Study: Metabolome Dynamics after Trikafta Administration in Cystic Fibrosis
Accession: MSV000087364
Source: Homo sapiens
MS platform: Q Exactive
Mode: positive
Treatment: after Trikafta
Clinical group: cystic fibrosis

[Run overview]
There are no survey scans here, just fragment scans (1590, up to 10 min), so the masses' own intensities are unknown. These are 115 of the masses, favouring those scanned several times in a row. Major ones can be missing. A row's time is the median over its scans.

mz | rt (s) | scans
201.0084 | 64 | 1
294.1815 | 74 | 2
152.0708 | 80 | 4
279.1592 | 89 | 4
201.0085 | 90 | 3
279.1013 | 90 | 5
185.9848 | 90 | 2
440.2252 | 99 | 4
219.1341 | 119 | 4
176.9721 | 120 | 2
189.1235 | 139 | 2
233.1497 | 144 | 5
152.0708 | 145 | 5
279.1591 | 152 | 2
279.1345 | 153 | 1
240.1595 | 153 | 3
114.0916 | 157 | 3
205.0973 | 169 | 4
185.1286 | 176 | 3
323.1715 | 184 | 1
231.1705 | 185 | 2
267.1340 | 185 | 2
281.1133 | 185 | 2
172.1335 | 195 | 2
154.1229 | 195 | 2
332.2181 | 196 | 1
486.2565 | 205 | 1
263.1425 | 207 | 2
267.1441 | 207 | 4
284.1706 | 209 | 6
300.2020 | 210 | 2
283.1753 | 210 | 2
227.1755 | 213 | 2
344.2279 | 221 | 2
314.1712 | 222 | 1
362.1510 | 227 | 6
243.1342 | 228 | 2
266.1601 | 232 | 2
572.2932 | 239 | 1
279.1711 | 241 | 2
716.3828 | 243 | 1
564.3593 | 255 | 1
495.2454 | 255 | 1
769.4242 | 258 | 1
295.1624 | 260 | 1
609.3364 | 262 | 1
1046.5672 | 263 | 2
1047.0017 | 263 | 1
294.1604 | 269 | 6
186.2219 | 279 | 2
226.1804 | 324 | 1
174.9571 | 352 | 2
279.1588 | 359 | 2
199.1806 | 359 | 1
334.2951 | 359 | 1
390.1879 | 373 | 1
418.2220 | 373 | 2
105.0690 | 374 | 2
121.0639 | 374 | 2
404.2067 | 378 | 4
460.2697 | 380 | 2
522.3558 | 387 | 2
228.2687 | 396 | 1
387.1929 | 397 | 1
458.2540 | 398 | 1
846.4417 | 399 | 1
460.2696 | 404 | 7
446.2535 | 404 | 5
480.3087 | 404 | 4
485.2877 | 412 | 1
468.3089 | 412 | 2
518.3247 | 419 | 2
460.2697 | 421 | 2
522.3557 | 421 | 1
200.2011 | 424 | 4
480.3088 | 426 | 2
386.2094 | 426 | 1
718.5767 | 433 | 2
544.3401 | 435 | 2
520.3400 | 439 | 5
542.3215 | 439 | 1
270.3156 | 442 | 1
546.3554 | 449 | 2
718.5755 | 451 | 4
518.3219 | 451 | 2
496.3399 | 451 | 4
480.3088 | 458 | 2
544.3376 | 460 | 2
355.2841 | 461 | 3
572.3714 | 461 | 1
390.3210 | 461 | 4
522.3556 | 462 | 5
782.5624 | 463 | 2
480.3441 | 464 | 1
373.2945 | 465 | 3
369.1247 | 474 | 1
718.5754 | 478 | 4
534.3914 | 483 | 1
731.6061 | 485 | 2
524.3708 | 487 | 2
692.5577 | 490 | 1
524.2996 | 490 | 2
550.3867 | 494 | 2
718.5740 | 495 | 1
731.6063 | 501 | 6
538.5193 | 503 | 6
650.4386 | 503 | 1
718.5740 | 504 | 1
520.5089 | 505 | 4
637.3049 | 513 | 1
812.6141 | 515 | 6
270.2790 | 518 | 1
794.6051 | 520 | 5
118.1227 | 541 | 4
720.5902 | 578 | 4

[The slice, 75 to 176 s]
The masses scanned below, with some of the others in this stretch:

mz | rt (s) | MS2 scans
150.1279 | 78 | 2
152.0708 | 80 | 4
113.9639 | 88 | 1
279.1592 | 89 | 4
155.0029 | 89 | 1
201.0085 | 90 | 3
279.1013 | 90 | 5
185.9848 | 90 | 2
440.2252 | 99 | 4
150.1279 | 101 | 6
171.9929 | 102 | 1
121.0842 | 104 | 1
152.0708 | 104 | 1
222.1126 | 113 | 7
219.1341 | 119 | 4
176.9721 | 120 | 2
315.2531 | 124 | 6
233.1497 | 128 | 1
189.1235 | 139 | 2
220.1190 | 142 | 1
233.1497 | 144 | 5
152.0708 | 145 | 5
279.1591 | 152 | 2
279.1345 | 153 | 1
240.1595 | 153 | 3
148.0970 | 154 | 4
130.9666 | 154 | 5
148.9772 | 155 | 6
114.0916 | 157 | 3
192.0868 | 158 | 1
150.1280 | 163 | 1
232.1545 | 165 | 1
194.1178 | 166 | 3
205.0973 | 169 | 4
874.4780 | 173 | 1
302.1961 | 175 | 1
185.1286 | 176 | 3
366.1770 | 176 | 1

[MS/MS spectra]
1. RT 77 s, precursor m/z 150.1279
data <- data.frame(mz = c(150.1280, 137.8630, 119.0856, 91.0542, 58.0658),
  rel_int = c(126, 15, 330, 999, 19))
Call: Ion formula C10H16N+; adduct and structure open. (p = 1.00). Class: Benzene and substituted derivatives.
Peak formulas, by exact mass: 150.1280 C10H16N+ precursor; 119.0856 C9H11+ (CH5N lost); 91.0542 C7H7+ (C3H9N lost)

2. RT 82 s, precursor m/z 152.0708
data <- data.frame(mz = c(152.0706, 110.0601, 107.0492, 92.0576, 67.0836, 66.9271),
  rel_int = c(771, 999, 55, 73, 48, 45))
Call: Ion C8H10NO2+, likely [M+H]+ of C8H9NO2; structure open. (p = 0.97).
Ranked candidates for C8H9NO2 [M+H]+: Acetaminophen, CC(=O)Nc1ccc(O)cc1, p=0.27; not listed, p=0.73
Peak formulas, by exact mass: 152.0706 C8H10NO2+ precursor; 110.0601 C6H8NO+ (C2H2O lost); 107.0492 C7H7O+ (CH3NO lost)

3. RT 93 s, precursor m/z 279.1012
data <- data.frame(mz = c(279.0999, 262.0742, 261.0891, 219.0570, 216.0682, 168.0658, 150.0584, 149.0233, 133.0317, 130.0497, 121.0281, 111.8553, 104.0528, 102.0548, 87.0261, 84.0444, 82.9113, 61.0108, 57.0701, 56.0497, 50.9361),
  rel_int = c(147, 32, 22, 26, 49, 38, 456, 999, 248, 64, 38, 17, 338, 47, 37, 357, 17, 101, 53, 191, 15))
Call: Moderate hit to gamma-Glutamylmethionine, CSCCC(NC(=O)CCC(N)C(=O)O)C(=O)O; C10H18N2O5S as [M+H]+. The formula is firmer than the structure. (Organic acids and derivatives / Carboxylic acids and derivatives).
Peak formulas, by exact mass: 279.0999 C10H19N2O5S+ precursor; 168.0658 C8H10NO3+; 150.0584 C5H12NO2S+ (C5H7NO3 lost); 149.0233 C8H5O3+; 133.0317 C5H9O2S+ (C5H10N2O3 lost); 130.0497 C5H8NO3+ (C5H11NO2S lost); 104.0528 C4H10NS+ (C6H9NO5 lost); 102.0548 C4H8NO2+ (C6H11NO3S lost); 87.0261 C4H7S+ (C6H12N2O5 lost); 84.0444 C4H6NO+ (C6H13NO4S lost); 61.0108 C2H5S+; 56.0497 C3H6N+

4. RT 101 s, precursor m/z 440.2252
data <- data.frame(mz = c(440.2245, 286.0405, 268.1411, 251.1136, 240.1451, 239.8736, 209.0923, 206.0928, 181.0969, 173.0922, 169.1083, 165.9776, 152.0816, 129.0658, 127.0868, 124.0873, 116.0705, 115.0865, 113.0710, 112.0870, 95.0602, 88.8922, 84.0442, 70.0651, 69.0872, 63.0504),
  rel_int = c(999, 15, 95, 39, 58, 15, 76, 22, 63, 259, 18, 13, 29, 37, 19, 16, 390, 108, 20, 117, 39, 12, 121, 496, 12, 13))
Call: Ion C18H30N7O6+, likely [M+H]+ of C18H29N7O6; structure open. (p = 0.98). Class: Polypeptides.
Ranked candidates for C18H29N7O6 [M+H]+: N=C(N)NCCCC(NC(=O)C1CCC(=O)N1)C(=O)NCC(=O)N1CCCC1C(=O)O (in silico), p=0.21; not listed, p=0.79
Peak formulas, by exact mass: 440.2245 C18H30N7O6+ precursor; 268.1411 C11H18N5O3+ (C7H12N2O3 lost); 251.1136 C11H15N4O3+ (C7H15N3O3 lost); 209.0923 C10H13N2O3+; 206.0928 C10H12N3O2+; 181.0969 C9H13N2O2+; 173.0922 C7H13N2O3+; 152.0816 C7H10N3O+; 129.0658 C5H9N2O2+; 116.0705 C5H10NO2+; 115.0865 C5H11N2O+; 113.0710 C5H9N2O+; 112.0870 C5H10N3+; 95.0602 C5H7N2+; 84.0442 C4H6NO+; 70.0651 C4H8N+

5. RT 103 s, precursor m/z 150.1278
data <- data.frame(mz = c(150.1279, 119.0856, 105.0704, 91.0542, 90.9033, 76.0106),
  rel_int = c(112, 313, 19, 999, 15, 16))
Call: Ion formula C10H16N+; adduct and structure open. (p = 1.00). Class: Benzene and substituted derivatives.
Peak formulas, by exact mass: 150.1279 C10H16N+ precursor; 119.0856 C9H11+ (CH5N lost); 91.0542 C7H7+ (C3H9N lost)

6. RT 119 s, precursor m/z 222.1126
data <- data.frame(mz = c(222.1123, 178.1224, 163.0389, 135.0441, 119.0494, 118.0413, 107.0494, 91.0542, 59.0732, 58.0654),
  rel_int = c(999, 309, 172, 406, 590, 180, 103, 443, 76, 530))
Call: Ion formula C12H16NO3+; adduct and structure open. (p = 1.00).
Peak formulas, by exact mass: 222.1123 C12H16NO3+ precursor; 178.1224 C11H16NO+ (CO2 lost); 163.0389 C9H7O3+ (C3H9N lost); 135.0441 C8H7O2+ (C4H9NO lost); 119.0494 C8H7O+ (C4H9NO2 lost); 118.0413 C8H6O+•; 107.0494 C7H7O+ (C5H9NO2 lost); 91.0542 C7H7+ (C5H9NO3 lost); 58.0654 C3H8N+ (C9H8O3 lost)

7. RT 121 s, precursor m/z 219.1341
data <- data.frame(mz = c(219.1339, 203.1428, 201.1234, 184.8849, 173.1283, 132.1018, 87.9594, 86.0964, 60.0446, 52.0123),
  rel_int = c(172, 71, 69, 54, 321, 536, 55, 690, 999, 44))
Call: C9H18N2O4, seen as [M+H]+. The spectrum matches Serylleucine, CC(C)CC(NC(=O)C(N)CO)C(=O)O (MSI level 2). Stereochemistry is not determined. Belongs to Organic acids and derivatives / Carboxylic acids and derivatives.
Peak formulas, by exact mass: 219.1339 C9H19N2O4+ precursor; 201.1234 C9H17N2O3+ (H2O lost); 173.1283 C8H17N2O2+ (CH2O2 lost); 132.1018 C6H14NO2+ (C3H5NO2 lost); 86.0964 C5H12N+ (C4H7NO4 lost); 60.0446 C2H6NO+ (C7H13NO3 lost)

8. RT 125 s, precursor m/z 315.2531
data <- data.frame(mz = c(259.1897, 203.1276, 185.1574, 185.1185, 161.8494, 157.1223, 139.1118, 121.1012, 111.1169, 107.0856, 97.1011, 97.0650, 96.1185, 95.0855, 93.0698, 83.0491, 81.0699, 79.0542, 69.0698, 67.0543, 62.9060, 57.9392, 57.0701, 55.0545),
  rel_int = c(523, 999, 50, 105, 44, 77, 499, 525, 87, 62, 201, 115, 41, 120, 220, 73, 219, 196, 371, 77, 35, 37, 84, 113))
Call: C18H34O4, seen as [M+H]+. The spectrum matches Dibutyl sebacate, CCCCOC(=O)CCCCCCCCC(=O)OCCCC (MSI level 2). Stereochemistry is not determined. Belongs to Lipids and lipid-like molecules / Fatty Acyls.
Peak formulas, by exact mass: 259.1897 C14H27O4+ (*OC(=O)CCCCCCCCC(=O)OCCCC); 203.1276 C10H19O4+ (C8H16 lost); 157.1223 C9H17O2+ (*CCCCC(=O)OCCCC); 139.1118 C9H15O+ (C9H20O3 lost); 121.1012 C9H13+; 111.1169 C8H15+; 107.0856 C8H11+; 97.1011 C7H13+; 97.0650 C6H9O+; 95.0855 C7H11+; 93.0698 C7H9+; 83.0491 C5H7O+; 81.0699 C6H9+; 79.0542 C6H7+; 69.0698 C5H9+; 67.0543 C5H7+; 57.0701 C4H9+ (*CCCC); 55.0545 C4H7+

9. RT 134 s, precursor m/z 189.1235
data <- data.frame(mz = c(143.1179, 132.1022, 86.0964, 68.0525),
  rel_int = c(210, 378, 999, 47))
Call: Ion C8H17N2O3+, likely [M+H]+ of C8H16N2O3; structure open. (p = 0.98). Class: Carboxylic acids and derivatives.
Ranked candidates for C8H16N2O3 [M+H]+: Gly-Ile, CCC(C)C(NC(=O)CN)C(=O)O, p=0.16; Gly-Leu, CC(C)CC(NC(=O)CN)C(=O)O, p=0.12; not listed, p=0.72
Peak formulas, by exact mass: 143.1179 C7H15N2O+ (CH2O2 lost); 132.1022 C6H14NO2+ (C2H3NO lost); 86.0964 C5H12N+ (C3H5NO3 lost)

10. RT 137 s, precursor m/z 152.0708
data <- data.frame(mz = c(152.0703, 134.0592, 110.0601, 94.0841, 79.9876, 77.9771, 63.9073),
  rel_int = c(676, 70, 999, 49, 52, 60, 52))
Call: Ion C8H10NO2+, likely [M+H]+ of C8H9NO2; structure open. (p = 0.99).
Ranked candidates for C8H9NO2 [M+H]+: Acetaminophen, CC(=O)Nc1ccc(O)cc1, p=0.46; N-[(E)-2-(furan-3-yl)ethenyl]acetamide, CC(=O)NC=Cc1ccoc1, p=0.10; not listed, p=0.44
Peak formulas, by exact mass: 152.0703 C8H10NO2+ precursor; 134.0592 C8H8NO+ (H2O lost); 110.0601 C6H8NO+ (C2H2O lost)

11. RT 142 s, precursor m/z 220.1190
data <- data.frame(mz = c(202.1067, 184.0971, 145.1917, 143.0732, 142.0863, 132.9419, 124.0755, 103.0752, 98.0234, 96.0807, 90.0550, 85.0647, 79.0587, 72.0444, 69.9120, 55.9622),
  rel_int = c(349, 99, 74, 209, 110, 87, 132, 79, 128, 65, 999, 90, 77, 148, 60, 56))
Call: Tentative: pantothenic acid (C9H17NO5, [M+H]+), CC(C)(CO)C(O)C(=O)NCCC(=O)O, or a close isomer. (Organooxygen compounds).
Peak formulas, by exact mass: 202.1067 C9H16NO4+ (H2O lost); 184.0971 C9H14NO3+ (2 H2O lost); 142.0863 C7H12NO2+ (C2H6O3 lost); 124.0755 C7H10NO+; 98.0234 C4H4NO2+; 90.0550 C3H8NO2+ (C6H10O3 lost); 85.0647 C5H9O+ (C4H9NO4 lost); 72.0444 C3H6NO+ (C6H12O4 lost)

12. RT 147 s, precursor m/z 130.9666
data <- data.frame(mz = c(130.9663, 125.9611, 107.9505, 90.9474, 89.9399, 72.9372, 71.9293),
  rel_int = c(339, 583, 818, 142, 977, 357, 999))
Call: Reads as inorganic or metal-containing ion. (p = 0.80)

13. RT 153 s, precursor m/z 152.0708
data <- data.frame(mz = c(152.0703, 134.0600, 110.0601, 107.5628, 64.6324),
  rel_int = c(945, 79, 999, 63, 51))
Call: [M+H]+ of C8H9NO2, probably Acetaminophen, CC(=O)Nc1ccc(O)cc1. (p = 0.75).
Ranked candidates for C8H9NO2 [M+H]+: Acetaminophen, CC(=O)Nc1ccc(O)cc1, p=0.75; not listed, p=0.25
Peak formulas, by exact mass: 152.0703 C8H10NO2+ precursor; 134.0600 C8H8NO+ (H2O lost); 110.0601 C6H8NO+ (C2H2O lost)

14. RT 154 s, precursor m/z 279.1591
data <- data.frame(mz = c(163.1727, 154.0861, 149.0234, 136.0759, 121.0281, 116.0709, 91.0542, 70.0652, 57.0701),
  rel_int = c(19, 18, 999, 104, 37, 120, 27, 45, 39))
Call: Likely Dibutyl phthalate, CCCCOC(=O)c1ccccc1C(=O)OCCCC or a close isomer (C16H22O4, [M+H]+). (p = 0.74). Class: Benzene and substituted derivatives.
Peak formulas, by exact mass: 149.0234 C8H5O3+ (C8H18O lost)

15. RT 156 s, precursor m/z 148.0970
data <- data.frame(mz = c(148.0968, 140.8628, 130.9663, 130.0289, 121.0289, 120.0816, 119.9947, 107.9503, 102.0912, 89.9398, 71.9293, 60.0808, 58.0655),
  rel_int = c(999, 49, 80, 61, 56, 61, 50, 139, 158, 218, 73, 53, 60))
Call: Ion formula C6H14NO3+; adduct and structure open.

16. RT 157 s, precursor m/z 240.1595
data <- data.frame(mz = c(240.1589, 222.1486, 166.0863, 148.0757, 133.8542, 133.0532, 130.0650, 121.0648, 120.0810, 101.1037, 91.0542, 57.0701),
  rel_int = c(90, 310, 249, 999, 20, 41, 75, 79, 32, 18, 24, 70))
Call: Putatively Salbutamol (C13H21NO3, [M+H]+): Oc1ccc(C(O)CNC(C)(C)C)cc1CO. Compound class: Benzene and substituted derivatives.
Peak formulas, by exact mass: 240.1589 C13H22NO3+ precursor; 222.1486 C13H20NO2+ (H2O lost); 166.0863 C9H12NO2+ (C4H10O lost); 130.0650 C9H8N+; 121.0648 C8H9O+ (C5H13NO2 lost); 57.0701 C4H9+ (*C(C)(C)C)

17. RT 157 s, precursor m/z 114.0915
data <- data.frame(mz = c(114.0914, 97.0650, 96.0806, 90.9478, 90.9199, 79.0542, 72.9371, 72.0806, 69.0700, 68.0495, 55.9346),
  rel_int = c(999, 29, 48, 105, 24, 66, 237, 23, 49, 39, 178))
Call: Ion C6H12NO+, likely [M+H]+ of C6H11NO; structure open.

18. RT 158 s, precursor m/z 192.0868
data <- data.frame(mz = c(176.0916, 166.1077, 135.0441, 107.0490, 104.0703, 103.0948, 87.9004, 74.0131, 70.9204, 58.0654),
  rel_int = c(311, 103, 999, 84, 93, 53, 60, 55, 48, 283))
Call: Small ions: 104.0703 C4H10NO2+, 58.0654 C3H8N+. Formula: undetermined. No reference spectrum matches.

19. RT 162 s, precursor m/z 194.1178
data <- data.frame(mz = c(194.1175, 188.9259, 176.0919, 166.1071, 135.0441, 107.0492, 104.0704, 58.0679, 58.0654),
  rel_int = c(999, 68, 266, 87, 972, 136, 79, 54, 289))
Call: Tentatively (4-carboxyphenyl)methyl-trimethylazanium, C[N+](C)(C)Cc1ccc(C(=O)O)cc1 (C11H16NO2, [M]+). (p = 0.55).
Ranked candidates for C11H16NO2 [M]+: (4-carboxyphenyl)methyl-trimethylazanium, C[N+](C)(C)Cc1ccc(C(=O)O)cc1, p=0.55; (3-carboxyphenyl)methyl-trimethylazanium, C[N+](C)(C)Cc1cccc(C(=O)O)c1, p=0.06; not listed, p=0.39
Peak formulas, by exact mass: 194.1175 C11H16NO2+ precursor; 135.0441 C8H7O2+ (C3H9N lost); 107.0492 C7H7O+ (C4H9NO lost); 104.0704 C4H10NO2+ (C7H6 lost); 58.0654 C3H8N+ (C8H8O2 lost)

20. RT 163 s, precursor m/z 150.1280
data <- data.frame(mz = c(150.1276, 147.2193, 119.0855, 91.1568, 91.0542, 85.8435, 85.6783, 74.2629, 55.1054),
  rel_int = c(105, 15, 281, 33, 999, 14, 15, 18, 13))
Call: Ion formula C10H16N+; adduct and structure open. (p = 1.00). Class: Benzene and substituted derivatives.
Peak formulas, by exact mass: 150.1276 C10H16N+ precursor; 119.0855 C9H11+ (CH5N lost); 91.0542 C7H7+ (C3H9N lost)

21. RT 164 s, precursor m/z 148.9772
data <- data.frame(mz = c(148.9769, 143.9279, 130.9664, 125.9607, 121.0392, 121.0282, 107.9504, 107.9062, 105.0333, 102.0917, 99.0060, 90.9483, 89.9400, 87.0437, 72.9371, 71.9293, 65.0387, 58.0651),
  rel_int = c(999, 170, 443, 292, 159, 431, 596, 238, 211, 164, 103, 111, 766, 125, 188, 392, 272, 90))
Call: Reads as inorganic or metal-containing ion. (p = 0.80)

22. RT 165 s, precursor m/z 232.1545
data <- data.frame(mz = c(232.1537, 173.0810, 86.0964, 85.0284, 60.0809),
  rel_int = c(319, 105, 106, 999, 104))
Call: Ion formula C11H22NO4+; adduct and structure open. (p = 1.00). Class: Fatty Acyls.
Peak formulas, by exact mass: 232.1537 C11H22NO4+ precursor; 173.0810 C8H13O4+ (C3H9N lost); 86.0964 C5H12N+ (C6H10O4 lost); 85.0284 C4H5O2+ (C7H17NO2 lost); 60.0809 C3H10N+ (C8H12O4 lost)

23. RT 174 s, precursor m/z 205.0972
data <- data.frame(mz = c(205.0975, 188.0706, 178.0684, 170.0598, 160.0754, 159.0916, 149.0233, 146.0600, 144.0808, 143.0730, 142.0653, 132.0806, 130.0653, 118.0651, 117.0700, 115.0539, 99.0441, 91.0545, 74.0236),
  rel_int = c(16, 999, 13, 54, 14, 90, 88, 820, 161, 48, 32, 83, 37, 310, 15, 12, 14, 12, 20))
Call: Neutral formula C11H12N2O2 ([M+H]+); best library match Tryptophan, SMILES NC(Cc1c[nH]c2ccccc12)C(=O)O. Belongs to Organoheterocyclic compounds / Indoles and derivatives.
Peak formulas, by exact mass: 205.0975 C11H13N2O2+ precursor; 188.0706 C11H10NO2+ (NH3 lost); 170.0598 C11H8NO+ (H2O + NH3 lost); 160.0754 C10H10NO+ (CH3NO lost); 159.0916 C10H11N2+ tryptophan immonium; 146.0600 C9H8NO+ (C2H5NO lost); 144.0808 C10H10N+ (CH3NO2 lost); 142.0653 C10H8N+ (CH5NO2 lost); 132.0806 C9H10N+ (*Cc1c[nH]c2ccccc12); 130.0653 C9H8N+ indolylmethyl (quinolinium); 118.0651 C8H8N+ (*c1c[nH]c2ccccc12); 117.0700 C9H9+ (C2H4N2O2 lost); 115.0539 C9H7+ (C2H6N2O2 lost); 91.0545 C7H7+ (C4H6N2O2 lost); 74.0236 C2H4NO2+ (C9H9N lost)

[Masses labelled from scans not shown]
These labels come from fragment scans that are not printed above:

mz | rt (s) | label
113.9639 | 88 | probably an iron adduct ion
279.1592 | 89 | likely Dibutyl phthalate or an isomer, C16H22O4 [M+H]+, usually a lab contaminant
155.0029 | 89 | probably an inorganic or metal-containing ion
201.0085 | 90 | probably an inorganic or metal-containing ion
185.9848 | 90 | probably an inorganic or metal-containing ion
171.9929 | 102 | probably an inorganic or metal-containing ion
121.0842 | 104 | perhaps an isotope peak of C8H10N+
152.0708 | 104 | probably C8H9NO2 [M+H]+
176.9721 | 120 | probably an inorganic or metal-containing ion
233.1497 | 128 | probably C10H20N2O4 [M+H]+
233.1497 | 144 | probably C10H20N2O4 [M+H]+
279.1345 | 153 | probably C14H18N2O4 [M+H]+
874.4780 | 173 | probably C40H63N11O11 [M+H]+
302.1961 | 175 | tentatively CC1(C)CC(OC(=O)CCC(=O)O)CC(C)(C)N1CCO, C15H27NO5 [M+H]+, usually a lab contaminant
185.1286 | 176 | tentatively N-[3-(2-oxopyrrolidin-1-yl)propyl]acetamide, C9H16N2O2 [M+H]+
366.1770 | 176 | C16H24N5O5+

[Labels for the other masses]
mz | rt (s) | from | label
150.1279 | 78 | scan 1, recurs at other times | C10H16N+ (perhaps background, or a peak's tail)
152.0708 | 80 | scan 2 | probably C8H9NO2 [M+H]+
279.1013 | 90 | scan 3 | tentatively gamma-Glutamylmethionine or an isomer, C10H18N2O5S [M+H]+
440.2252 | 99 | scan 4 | probably C18H29N7O6 [M+H]+
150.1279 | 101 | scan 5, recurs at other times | C10H16N+ (perhaps background, or a peak's tail)
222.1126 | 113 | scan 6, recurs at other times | C12H16NO3+ (perhaps background, or a peak's tail)
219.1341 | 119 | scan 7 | putatively Serylleucine or an isomer, C9H18N2O4 [M+H]+
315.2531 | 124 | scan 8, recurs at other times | putatively Dibutyl sebacate, C18H34O4 [M+H]+, usually a lab contaminant (perhaps background, or a peak's tail)
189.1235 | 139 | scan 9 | probably C8H16N2O3 [M+H]+
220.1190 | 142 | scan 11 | tentatively pantothenic acid or an isomer, C9H17NO5 [M+H]+
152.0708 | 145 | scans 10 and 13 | likely Acetaminophen, C8H9NO2 [M+H]+
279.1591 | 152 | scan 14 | likely Dibutyl phthalate or an isomer, C16H22O4 [M+H]+, usually a lab contaminant
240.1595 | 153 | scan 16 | putatively Salbutamol, C13H21NO3 [M+H]+
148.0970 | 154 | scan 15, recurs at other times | probably C6H14NO3+ (perhaps background, or a peak's tail)
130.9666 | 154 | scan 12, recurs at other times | probably an inorganic or metal-containing ion (perhaps background, or a peak's tail)
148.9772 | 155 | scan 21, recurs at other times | probably an inorganic or metal-containing ion (perhaps background, or a peak's tail)
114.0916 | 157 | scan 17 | probably C6H11NO [M+H]+
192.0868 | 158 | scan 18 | unlabelled
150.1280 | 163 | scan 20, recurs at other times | C10H16N+ (perhaps background, or a peak's tail)
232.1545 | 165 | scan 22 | C11H22NO4+
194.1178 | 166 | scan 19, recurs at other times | tentatively (4-carboxyphenyl)methyl-trimethylazanium, C11H16NO2 [M]+, usually a lab contaminant (perhaps background, or a peak's tail)
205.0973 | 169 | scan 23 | putatively Tryptophan, C11H12N2O2 [M+H]+